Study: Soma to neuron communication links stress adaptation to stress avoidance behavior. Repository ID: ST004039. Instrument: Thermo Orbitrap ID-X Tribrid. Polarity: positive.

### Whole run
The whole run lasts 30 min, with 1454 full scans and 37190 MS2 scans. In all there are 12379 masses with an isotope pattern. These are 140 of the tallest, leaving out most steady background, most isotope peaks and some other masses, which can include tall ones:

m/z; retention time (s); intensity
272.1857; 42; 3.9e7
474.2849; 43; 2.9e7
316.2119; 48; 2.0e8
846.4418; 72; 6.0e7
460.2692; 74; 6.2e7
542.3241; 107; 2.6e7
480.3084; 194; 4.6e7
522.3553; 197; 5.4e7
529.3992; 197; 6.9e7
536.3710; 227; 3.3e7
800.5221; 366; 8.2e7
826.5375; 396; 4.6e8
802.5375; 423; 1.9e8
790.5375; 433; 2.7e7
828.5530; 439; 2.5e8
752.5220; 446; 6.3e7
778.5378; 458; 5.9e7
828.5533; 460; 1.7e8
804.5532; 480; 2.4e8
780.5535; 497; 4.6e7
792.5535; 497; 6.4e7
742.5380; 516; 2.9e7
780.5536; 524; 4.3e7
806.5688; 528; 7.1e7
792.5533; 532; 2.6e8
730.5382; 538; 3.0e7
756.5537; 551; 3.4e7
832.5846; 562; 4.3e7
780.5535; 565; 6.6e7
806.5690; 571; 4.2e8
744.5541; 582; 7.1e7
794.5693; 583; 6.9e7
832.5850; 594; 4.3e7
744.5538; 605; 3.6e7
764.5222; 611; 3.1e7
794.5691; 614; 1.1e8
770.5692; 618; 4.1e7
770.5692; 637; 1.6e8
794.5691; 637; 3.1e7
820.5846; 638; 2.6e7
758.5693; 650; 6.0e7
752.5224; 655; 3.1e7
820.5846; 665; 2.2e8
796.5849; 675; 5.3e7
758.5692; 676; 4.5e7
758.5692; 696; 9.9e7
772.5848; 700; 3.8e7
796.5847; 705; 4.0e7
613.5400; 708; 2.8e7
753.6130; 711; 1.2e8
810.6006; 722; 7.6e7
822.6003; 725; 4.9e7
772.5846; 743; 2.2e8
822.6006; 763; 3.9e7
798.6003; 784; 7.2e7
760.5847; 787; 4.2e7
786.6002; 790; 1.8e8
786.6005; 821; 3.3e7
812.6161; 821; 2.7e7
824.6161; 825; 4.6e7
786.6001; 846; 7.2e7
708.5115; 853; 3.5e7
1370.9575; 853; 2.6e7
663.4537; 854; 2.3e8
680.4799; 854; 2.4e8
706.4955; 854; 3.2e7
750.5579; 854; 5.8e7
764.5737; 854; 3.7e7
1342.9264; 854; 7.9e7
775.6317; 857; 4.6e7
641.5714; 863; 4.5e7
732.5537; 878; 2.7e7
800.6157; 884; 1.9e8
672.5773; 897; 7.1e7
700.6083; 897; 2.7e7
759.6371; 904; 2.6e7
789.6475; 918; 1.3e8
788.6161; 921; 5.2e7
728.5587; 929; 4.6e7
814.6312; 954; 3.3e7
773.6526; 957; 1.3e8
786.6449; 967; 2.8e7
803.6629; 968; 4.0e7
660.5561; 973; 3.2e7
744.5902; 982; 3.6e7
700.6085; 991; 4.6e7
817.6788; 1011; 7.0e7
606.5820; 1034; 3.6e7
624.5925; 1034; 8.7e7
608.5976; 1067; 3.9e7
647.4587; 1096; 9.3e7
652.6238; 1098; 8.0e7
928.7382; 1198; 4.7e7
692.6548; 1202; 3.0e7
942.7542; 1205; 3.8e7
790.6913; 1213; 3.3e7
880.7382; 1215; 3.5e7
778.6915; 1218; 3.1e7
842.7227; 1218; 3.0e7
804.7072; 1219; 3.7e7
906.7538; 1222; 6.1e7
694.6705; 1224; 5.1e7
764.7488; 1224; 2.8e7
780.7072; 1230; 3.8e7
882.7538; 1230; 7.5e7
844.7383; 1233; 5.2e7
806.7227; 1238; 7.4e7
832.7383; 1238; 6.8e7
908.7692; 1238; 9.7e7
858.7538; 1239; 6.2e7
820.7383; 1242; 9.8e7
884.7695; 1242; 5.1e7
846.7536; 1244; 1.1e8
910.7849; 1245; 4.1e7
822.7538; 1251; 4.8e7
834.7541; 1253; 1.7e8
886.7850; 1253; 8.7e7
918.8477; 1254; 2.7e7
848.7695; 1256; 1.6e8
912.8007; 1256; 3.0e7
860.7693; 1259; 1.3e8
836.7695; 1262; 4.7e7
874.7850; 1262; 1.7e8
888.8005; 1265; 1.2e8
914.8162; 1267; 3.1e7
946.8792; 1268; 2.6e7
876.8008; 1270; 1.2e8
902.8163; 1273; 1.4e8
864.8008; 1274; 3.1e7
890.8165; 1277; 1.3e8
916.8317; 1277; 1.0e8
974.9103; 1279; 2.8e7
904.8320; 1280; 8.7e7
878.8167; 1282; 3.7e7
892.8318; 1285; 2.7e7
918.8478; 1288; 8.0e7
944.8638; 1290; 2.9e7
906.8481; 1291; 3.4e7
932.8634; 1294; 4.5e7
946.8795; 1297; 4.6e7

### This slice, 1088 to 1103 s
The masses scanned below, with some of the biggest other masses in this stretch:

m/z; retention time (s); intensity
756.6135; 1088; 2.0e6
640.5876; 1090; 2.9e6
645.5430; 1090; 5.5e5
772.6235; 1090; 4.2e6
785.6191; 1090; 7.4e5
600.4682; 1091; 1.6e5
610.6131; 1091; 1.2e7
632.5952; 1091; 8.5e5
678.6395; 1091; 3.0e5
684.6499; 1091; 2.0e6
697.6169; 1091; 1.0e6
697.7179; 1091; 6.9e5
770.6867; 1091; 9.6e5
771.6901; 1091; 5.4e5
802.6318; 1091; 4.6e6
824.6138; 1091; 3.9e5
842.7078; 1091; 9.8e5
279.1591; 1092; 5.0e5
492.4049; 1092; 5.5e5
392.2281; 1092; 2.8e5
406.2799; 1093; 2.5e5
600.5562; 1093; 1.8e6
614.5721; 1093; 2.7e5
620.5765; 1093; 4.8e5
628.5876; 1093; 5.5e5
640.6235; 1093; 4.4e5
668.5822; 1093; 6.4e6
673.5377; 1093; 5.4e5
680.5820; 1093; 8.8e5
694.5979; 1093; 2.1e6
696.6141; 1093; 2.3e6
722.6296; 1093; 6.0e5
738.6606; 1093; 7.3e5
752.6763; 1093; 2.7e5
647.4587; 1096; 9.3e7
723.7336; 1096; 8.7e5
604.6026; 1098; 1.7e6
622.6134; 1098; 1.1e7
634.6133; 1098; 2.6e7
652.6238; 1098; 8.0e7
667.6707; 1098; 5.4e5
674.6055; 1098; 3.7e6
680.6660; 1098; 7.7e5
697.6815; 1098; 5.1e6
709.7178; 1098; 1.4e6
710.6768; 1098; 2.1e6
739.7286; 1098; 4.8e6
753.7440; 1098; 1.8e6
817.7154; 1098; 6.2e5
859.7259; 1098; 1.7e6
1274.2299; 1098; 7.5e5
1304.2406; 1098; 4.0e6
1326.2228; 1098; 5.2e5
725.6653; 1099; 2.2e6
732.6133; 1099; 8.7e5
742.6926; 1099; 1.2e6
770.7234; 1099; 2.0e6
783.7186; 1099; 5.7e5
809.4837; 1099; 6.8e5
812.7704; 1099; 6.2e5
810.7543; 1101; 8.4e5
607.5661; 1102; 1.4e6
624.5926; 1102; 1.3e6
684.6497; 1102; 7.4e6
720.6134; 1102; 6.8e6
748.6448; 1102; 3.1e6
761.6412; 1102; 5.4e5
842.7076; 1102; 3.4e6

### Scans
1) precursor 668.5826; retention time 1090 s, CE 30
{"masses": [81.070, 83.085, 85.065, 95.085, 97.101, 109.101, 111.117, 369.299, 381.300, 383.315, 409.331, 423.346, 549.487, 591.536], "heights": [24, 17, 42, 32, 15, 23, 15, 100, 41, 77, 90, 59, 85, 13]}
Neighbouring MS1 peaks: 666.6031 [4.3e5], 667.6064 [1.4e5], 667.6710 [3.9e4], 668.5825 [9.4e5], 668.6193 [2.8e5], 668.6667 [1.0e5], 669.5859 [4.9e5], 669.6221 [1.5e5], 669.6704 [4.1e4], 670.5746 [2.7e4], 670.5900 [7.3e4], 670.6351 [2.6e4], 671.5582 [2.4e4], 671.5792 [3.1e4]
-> Lipid: TG 37:1 (C40H74O6, [M+NH4]+).
Assigned peaks: 81.070: C6H9+; 83.085: C6H11+; 85.065: C5H9O+; 95.085: C7H11+; 97.101: C7H13+; 109.101: C8H13+; 111.117: C8H15+; 369.299: C22H41O4+; 381.300: C23H41O4+; 383.315: C23H43O4+; 409.331: C25H45O4+; 423.346: C26H47O4+; 549.487: C35H65O4+

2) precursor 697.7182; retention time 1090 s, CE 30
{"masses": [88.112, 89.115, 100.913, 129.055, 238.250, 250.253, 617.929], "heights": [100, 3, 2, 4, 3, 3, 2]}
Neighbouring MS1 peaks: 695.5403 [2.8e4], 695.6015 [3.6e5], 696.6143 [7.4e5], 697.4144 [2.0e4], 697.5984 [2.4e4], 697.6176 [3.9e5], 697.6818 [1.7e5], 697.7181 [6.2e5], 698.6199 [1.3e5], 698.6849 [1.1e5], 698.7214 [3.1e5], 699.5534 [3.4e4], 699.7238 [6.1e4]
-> Level 4: C44H92N2O3 | [M+H]+.
Assigned peaks: 88.112: C5H14N+; 129.055: C6H9O3+

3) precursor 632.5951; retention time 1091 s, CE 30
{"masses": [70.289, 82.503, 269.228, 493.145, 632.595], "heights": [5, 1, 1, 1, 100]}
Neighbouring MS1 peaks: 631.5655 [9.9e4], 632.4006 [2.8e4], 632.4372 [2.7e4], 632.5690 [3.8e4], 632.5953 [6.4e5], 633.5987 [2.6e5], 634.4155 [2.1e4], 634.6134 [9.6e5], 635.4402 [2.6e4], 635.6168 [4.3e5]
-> Ion formula C39H79NNaO3+; adduct and structure open. This ion alone may not settle the call.

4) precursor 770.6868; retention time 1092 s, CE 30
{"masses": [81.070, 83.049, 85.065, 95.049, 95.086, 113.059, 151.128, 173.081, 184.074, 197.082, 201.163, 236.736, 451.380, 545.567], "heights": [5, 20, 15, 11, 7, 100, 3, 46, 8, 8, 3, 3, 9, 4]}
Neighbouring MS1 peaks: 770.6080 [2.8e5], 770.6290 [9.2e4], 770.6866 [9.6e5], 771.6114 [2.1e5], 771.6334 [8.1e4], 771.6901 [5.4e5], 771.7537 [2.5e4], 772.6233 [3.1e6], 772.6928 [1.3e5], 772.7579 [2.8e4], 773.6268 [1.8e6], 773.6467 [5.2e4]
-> Ion C46H92NO7+, likely [M+NH4]+ of C46H88O7; structure open.
Assigned peaks: 81.070: C6H9+; 83.049: C5H7O+; 85.065: C5H9O+; 95.049: C6H7O+; 95.086: C7H11+; 113.059: C6H9O2+; 173.081: C8H13O4+

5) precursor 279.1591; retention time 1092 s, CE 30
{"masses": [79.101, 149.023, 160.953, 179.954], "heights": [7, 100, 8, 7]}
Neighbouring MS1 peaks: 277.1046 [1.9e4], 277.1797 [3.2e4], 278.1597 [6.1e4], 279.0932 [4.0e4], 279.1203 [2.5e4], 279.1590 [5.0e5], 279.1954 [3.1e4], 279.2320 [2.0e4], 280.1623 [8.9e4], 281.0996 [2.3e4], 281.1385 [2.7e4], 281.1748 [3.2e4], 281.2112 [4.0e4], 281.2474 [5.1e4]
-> Ion formula C16H23O4+; adduct and structure open. Class: Benzene and substituted derivatives.
Assigned peaks: 149.023: C8H5O3+
Chance of each structure for C16H22O4 [M+H]+: Dibutyl phthalate, CCCCOC(=O)c1ccccc1C(=O)OCCCC 26%; Octyl hydrogen phthalate, CCCCCCCCOC(=O)c1ccccc1C(=O)O 5%; Diisobutyl phthalate, CC(C)COC(=O)c1ccccc1C(=O)OCC(C)C 5%; not listed 64%

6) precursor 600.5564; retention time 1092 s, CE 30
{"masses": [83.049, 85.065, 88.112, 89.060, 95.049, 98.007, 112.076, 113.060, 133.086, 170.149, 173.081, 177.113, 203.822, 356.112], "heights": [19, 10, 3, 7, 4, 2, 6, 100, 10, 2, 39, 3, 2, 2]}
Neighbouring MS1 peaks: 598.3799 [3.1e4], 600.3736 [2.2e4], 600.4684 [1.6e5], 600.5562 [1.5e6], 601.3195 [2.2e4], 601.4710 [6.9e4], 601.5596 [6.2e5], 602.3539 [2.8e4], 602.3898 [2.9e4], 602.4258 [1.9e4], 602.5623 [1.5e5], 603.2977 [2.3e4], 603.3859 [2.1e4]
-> Best ion formula, uncertain: C36H74NO5+.
Assigned peaks: 83.049: C5H7O+; 85.065: C5H9O+; 113.060: C6H9O2+; 173.081: C8H13O4+

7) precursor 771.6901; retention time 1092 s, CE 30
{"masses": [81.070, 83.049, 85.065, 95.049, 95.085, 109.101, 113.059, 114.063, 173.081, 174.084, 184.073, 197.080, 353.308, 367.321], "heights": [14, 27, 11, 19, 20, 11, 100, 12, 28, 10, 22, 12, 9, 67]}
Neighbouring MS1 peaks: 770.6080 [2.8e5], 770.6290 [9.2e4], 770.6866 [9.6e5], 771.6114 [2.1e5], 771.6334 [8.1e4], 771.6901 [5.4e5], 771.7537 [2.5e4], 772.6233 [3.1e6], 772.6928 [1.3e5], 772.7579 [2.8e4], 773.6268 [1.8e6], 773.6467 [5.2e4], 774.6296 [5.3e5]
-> Best ion formula, uncertain: C46H92NO7+. What was isolated is the M+1 isotope of that ion.

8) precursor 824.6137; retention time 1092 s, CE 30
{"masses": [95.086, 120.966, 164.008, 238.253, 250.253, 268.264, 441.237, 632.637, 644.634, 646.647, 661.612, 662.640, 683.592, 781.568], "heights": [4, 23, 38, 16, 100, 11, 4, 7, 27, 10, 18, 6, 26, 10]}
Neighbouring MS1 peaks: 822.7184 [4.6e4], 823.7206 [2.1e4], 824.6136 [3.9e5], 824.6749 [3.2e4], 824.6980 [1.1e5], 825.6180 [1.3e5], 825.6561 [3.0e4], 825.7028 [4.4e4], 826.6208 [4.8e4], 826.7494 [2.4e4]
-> Best ion formula, uncertain: C45H88NNaO8P+.
Assigned peaks: 95.086: C7H11+; 164.008: C2H8NNaO4P+; 238.253: C16H32N+; 250.253: C17H32N+; 268.264: C17H34NO+; 441.237: C21H39NaO6P+; 644.634: C43H82NO2+; 661.612: C43H81O4+; 662.640: C41H85NNaO3+; 683.592: C43H80NaO4+; 781.568: C43H83NaO8P+ loss of C2H5N

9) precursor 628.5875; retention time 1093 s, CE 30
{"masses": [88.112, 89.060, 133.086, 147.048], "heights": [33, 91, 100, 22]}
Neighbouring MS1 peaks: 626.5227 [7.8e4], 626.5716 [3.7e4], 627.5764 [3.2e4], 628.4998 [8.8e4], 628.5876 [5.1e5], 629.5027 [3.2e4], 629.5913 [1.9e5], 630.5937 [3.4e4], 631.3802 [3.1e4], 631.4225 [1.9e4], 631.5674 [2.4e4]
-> Best ion formula, uncertain: C38H78NO5+.

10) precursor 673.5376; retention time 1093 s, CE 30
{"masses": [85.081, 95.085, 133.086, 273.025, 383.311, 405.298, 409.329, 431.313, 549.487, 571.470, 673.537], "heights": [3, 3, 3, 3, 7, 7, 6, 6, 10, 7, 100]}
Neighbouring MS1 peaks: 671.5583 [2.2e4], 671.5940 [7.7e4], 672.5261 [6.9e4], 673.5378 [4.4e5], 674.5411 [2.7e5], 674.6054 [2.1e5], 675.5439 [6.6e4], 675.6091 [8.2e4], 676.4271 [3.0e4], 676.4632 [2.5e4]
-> Comes out with scan 1, and the two masses fit one molecule, C40H74O6, as [M+NH4]+ there and [M+Na]+ here. That would make the ion C40H74NaO6+.
Assigned peaks: 95.085: C7H11+; 383.311: C21H44NaO4+; 405.298: C25H41O4+; 409.329: C25H45O4+; 431.313: C25H44NaO4+; 549.487: C35H65O4+; 673.537: precursor

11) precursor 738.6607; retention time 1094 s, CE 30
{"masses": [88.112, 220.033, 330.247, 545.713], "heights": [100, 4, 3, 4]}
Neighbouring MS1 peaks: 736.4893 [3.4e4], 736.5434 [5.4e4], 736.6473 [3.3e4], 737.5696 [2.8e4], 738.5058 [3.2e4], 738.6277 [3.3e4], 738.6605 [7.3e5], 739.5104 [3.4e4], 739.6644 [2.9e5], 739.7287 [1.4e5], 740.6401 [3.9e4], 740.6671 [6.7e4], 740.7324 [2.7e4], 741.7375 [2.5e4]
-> Best ion formula, uncertain: C45H88NO6+. A better scan would help confirm this.

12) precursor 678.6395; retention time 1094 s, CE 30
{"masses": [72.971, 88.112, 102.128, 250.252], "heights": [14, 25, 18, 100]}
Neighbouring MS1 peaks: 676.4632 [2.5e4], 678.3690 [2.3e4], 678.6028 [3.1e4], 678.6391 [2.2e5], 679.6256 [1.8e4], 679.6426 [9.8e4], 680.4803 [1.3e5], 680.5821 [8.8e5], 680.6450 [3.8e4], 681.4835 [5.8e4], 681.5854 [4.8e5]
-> Best ion formula, uncertain: C43H84NO4+.
Assigned peaks: 88.112: C5H14N+; 102.128: C6H16N+; 250.252: C17H32N+

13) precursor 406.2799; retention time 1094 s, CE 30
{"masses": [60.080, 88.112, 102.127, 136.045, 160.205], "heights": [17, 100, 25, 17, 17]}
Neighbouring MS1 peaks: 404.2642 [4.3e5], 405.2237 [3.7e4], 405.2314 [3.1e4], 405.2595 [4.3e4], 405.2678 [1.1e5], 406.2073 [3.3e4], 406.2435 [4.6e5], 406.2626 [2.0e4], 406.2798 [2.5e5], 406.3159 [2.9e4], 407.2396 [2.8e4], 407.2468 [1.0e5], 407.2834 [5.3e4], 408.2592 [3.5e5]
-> Best ion formula, uncertain: C20H40NO7+. This ion alone may not settle the call. The spectrum may be mixed.
Assigned peaks: 60.080: C3H10N+; 88.112: C5H14N+; 102.127: C6H16N+

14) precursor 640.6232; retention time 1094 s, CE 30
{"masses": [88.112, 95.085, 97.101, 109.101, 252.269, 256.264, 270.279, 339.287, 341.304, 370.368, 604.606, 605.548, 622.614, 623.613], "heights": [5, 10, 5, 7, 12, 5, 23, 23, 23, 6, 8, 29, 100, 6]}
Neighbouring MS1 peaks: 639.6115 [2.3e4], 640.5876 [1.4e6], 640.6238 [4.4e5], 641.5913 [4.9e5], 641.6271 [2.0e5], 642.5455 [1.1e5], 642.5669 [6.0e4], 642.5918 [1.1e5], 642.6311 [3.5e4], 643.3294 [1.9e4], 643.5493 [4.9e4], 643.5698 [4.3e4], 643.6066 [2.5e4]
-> Ion formula C40H82NO4+; adduct and structure open. The spectrum may be mixed.

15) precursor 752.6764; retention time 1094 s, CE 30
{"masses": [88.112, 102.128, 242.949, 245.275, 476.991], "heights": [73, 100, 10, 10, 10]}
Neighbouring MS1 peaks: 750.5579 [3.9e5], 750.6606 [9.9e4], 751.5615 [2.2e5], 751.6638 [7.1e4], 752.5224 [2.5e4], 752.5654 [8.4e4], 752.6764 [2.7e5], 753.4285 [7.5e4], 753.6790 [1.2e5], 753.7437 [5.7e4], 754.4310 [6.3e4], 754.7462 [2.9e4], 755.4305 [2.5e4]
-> Best ion formula, uncertain: C46H90NO6+.

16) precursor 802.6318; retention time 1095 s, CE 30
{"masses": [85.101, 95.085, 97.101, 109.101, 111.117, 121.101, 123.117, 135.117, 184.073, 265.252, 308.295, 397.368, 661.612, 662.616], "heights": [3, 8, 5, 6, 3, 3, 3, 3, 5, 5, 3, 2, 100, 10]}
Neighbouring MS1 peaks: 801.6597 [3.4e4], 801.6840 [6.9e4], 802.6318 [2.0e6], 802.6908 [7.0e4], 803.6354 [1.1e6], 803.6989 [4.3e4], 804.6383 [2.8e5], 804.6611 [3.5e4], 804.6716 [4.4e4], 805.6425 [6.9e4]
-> Ion formula C45H89NO8P+; adduct and structure open. Class: Glycerophospholipids.
Assigned peaks: 95.085: C7H11+; 97.101: C7H13+; 109.101: C8H13+; 184.073: C5H15NO4P+; 265.252: C18H33O+; 661.612: C43H81O4+

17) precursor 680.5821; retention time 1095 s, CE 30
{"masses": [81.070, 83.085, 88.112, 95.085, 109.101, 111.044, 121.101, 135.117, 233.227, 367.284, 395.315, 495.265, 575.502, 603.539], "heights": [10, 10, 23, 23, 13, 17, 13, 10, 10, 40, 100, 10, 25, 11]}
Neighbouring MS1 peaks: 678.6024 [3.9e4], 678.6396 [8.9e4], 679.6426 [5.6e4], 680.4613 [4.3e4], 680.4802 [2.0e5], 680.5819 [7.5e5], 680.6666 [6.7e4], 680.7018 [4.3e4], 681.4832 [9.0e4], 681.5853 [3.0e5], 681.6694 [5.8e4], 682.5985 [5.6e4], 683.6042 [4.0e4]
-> Ion formula C41H78NO6+; adduct and structure open. Class: Glycerolipids.
Assigned peaks: 81.070: C6H9+; 83.085: C6H11+; 95.085: C7H11+; 109.101: C8H13+; 111.044: C6H7O2+; 121.101: C9H13+; 135.117: C10H15+; 233.227: C17H29+; 367.284: C22H39O4+; 395.315: C24H43O4+; 575.502: C37H67O4+

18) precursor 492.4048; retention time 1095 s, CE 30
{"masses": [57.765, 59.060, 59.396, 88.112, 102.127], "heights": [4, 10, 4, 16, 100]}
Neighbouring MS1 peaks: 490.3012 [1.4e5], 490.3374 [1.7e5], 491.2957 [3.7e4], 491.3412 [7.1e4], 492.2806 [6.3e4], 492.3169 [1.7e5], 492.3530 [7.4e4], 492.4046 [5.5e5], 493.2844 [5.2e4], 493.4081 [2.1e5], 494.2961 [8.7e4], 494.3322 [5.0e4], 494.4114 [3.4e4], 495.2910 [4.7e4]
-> Best ion formula, uncertain: C30H54NO4+.
Assigned peaks: 88.112: C5H14N+; 102.127: C6H16N+

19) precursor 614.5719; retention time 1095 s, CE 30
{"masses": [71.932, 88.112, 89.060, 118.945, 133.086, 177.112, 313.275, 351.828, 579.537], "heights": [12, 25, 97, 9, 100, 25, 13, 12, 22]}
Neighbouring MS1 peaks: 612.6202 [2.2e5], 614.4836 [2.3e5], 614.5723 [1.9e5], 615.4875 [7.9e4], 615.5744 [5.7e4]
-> Ion formula C37H76NO5+; adduct and structure open. Class: Glycerolipids.
Assigned peaks: 313.275: C22H35N+•

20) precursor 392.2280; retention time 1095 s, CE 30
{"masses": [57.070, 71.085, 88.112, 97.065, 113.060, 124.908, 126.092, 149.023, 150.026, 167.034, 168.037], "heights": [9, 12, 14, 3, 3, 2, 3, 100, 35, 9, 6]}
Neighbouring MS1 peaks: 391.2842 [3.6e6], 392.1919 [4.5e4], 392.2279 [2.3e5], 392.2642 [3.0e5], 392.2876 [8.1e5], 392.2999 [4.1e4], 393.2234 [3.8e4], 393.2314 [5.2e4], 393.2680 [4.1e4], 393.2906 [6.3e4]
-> Best ion formula, uncertain: C18H34NO8+. This ion alone may not settle the call. The spectrum may be mixed.
Assigned peaks: 57.070: C4H9+; 71.085: C5H11+; 88.112: C5H14N+; 149.023: C8H5O3+; 167.034: C8H7O4+

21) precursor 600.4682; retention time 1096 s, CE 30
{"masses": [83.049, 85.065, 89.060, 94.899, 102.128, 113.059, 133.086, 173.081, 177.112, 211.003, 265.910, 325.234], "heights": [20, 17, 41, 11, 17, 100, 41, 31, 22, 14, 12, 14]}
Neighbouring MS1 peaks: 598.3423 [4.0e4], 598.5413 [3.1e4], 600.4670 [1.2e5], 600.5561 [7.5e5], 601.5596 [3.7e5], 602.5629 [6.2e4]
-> [M+NH4]+ of C30H62O10; a weak lead is Polidocanol, CCCCCCCCCCCCOCCOCCOCCOCCOCCOCCOCCOCCOCCO or something close to it. The spectrum may be mixed.
Assigned peaks: 83.049: C5H7O+; 85.065: C5H9O+; 89.060: C4H9O2+; 113.059: C6H9O2+; 133.086: C6H13O3+; 173.081: C8H13O4+; 177.112: C8H17O4+

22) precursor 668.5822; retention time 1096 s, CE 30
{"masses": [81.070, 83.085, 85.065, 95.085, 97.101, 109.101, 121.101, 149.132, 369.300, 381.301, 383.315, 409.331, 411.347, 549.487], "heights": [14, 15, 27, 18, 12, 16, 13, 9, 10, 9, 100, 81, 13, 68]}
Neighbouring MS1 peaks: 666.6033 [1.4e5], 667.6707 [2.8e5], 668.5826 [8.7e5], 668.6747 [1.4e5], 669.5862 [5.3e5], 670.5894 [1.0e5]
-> Best ion formula, uncertain: C40H78NO6+.
Assigned peaks: 81.070: C6H9+; 83.085: C6H11+; 85.065: C5H9O+; 95.085: C7H11+; 97.101: C7H13+; 109.101: C8H13+; 121.101: C9H13+; 149.132: C11H17+; 369.300: C22H41O4+; 383.315: C23H43O4+; 409.331: C25H45O4+; 411.347: C25H47O4+; 549.487: C35H65O4+

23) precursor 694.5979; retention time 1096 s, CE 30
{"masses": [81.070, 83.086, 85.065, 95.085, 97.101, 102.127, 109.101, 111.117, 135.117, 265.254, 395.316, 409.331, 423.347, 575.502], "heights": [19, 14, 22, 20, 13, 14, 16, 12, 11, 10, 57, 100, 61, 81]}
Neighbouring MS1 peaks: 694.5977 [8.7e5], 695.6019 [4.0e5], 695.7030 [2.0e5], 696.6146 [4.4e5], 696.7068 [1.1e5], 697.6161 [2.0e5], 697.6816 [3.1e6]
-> Ion formula C42H80NO6+; adduct and structure open. Class: Glycerolipids.
Assigned peaks: 81.070: C6H9+; 83.086: C6H11+; 85.065: C5H9O+; 95.085: C7H11+; 97.101: C7H13+; 109.101: C8H13+; 111.117: C8H15+; 135.117: C10H15+; 395.316: C24H43O4+; 409.331: C25H45O4+; 423.347: C26H47O4+; 575.502: C37H67O4+

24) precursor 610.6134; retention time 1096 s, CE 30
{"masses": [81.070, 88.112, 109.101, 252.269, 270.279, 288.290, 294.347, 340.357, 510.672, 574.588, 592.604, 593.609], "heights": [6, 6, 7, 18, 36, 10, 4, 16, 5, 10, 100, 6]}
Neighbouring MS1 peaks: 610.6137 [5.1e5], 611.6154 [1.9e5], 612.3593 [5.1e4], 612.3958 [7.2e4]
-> Ion formula C39H80NO3+; adduct and structure open.

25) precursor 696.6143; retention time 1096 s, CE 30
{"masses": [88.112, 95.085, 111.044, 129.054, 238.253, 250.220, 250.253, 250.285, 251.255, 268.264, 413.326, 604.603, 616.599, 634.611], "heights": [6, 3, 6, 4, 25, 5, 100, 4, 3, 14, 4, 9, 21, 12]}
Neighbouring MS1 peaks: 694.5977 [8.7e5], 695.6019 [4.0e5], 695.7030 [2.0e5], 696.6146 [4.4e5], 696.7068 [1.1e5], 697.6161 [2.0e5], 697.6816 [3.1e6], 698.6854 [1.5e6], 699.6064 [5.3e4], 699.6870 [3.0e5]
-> Candidate ion formulas, none certain: C42H82NO6+ 0.71. If C42H82NO6+: assigned ions: 634.611 C41H80NO3+, 604.603 C40H78NO2+, 413.326 C24H45O5+, 250.253 C17H32N+, 238.253 C16H32N+, 111.044 C6H7O2+. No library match.

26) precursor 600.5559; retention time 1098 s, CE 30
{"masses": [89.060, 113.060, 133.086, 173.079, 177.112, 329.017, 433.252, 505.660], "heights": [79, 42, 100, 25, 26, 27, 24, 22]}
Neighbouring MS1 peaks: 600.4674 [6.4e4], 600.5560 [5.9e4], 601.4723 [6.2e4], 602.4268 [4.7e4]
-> Best ion formula, uncertain: C36H74NO5+. The spectrum may be mixed.
Assigned peaks: 113.060: C6H9O2+

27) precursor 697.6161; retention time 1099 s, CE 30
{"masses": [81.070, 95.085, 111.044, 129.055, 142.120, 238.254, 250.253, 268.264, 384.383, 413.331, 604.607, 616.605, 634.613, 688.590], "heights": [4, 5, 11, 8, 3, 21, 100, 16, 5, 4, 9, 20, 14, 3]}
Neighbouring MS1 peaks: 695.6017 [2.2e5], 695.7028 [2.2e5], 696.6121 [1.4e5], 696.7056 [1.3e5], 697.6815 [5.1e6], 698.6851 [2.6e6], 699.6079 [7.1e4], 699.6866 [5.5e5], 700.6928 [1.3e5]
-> Low-mass fragments fit 129.055 C6H9O3+, 111.044 C6H7O2+. Formula: undetermined. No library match. The spectrum may be mixed.

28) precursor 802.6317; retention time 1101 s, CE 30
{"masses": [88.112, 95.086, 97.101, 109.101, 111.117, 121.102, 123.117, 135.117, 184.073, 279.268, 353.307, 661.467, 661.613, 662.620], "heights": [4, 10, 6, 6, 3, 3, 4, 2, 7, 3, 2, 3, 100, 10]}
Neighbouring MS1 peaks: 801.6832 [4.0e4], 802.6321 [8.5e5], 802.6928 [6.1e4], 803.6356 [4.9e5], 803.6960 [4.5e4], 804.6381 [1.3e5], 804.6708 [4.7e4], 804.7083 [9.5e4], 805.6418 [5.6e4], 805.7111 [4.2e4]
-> Ion formula C45H89NO8P+; adduct and structure open. Class: Glycerophospholipids.
Assigned peaks: 95.086: C7H11+; 97.101: C7H13+; 109.101: C8H13+; 184.073: C5H15NO4P+; 661.613: C43H81O4+; 662.620: C39H85NO4P+

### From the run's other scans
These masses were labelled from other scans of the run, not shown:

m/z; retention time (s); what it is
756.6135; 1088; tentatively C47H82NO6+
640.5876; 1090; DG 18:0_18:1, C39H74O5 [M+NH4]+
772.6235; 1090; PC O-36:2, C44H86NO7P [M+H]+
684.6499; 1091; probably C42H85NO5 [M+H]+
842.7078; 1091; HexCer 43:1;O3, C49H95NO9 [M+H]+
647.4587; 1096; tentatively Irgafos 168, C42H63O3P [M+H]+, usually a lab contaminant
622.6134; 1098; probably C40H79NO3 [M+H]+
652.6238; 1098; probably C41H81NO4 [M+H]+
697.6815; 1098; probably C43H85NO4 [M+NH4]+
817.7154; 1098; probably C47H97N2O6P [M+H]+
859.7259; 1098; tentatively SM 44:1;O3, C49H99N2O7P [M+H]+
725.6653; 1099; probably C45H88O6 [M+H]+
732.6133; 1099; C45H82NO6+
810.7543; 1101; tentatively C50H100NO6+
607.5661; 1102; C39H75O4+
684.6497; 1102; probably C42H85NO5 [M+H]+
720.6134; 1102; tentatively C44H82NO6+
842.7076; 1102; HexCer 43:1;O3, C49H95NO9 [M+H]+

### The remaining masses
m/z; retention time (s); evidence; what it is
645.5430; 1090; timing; probably [M+Na]+ of the molecule that gives 640.5876 (DG 18:0_18:1)
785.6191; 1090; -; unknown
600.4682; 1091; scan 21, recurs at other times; tentatively Polidocanol or an isomer, C30H62O10 [M+NH4]+ (the spectrum may be mixed), usually a lab contaminant (perhaps background, or a peak's tail)
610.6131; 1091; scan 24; probably C39H80NO3+
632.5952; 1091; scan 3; probably C39H79NNaO3+
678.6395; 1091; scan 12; tentatively C43H84NO4+
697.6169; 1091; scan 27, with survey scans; probably an isotope peak of 696.6141
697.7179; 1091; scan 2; probably C44H92N2O3 [M+H]+
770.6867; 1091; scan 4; probably C46H88O7 [M+NH4]+
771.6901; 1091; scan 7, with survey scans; probably an isotope peak of 770.6867
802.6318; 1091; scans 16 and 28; C45H89NO8P+
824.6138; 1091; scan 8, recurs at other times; tentatively C45H88NNaO8P+ (perhaps background, or a peak's tail)
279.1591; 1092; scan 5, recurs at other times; C16H23O4+ (perhaps background, or a peak's tail)
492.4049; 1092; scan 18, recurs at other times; tentatively C30H54NO4+ (perhaps background, or a peak's tail)
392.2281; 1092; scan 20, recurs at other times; tentatively C18H34NO8+ (the spectrum may be mixed) (perhaps background, or a peak's tail)
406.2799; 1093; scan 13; tentatively C20H40NO7+ (the spectrum may be mixed)
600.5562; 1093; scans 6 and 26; tentatively C36H74NO5+
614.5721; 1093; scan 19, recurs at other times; C37H76NO5+ (perhaps background, or a peak's tail)
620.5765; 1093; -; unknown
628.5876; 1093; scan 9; tentatively C38H78NO5+
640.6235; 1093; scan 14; probably C40H82NO4+ (the spectrum may be mixed)
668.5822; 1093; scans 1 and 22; TG 37:1, C40H74O6 [M+NH4]+
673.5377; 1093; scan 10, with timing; probably [M+Na]+ of the molecule that gives 668.5822 (TG 37:1)
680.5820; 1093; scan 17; C41H78NO6+
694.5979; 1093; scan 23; C42H80NO6+
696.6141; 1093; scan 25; unknown
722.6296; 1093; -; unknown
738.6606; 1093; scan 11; tentatively C45H88NO6+
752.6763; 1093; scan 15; tentatively C46H90NO6+
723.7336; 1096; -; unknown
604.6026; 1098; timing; probably [M+H-H2O]+ of the molecule that gives 622.6134 (C40H79NO3)
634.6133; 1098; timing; probably [M+H-H2O]+ of the molecule that gives 652.6238 (C41H81NO4)
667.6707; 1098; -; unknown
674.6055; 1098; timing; probably [M+Na]+ of the molecule that gives 652.6238 (C41H81NO4)
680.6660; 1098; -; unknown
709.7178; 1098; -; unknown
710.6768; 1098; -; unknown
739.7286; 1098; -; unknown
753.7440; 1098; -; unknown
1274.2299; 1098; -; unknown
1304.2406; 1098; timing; probably [2M+H]+ of the molecule that gives 652.6238 (C41H81NO4)
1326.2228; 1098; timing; probably [2M+Na]+ of the molecule that gives 652.6238 (C41H81NO4)
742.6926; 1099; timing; probably [M+NH4]+ of the molecule that gives 725.6653 (C45H88O6)
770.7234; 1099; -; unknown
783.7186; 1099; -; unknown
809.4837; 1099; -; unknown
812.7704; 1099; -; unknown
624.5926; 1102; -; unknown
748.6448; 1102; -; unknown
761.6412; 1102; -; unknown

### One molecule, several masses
- At 1090 s, 2 masses probably come from one molecule, DG 18:0_18:1 (C39H74O5): 640.5876 [M+NH4]+ and 645.5430 [M+Na]+.
- At 1093 s, 2 masses probably come from one molecule, TG 37:1 (C40H74O6): 668.5822 [M+NH4]+ and 673.5377 [M+Na]+.
- At 1098 s, 5 masses probably come from one molecule, C41H81NO4: 652.6238 [M+H]+, 674.6055 [M+Na]+, 634.6133 [M+H-H2O]+, 1304.2406 [2M+H]+ and 1326.2228 [2M+Na]+.
- At 1098 s, 2 masses probably come from one molecule, C40H79NO3: 622.6134 [M+H]+ and 604.6026 [M+H-H2O]+.
- At 1099 s, 2 masses probably come from one molecule, C45H88O6: 725.6653 [M+H]+ and 742.6926 [M+NH4]+.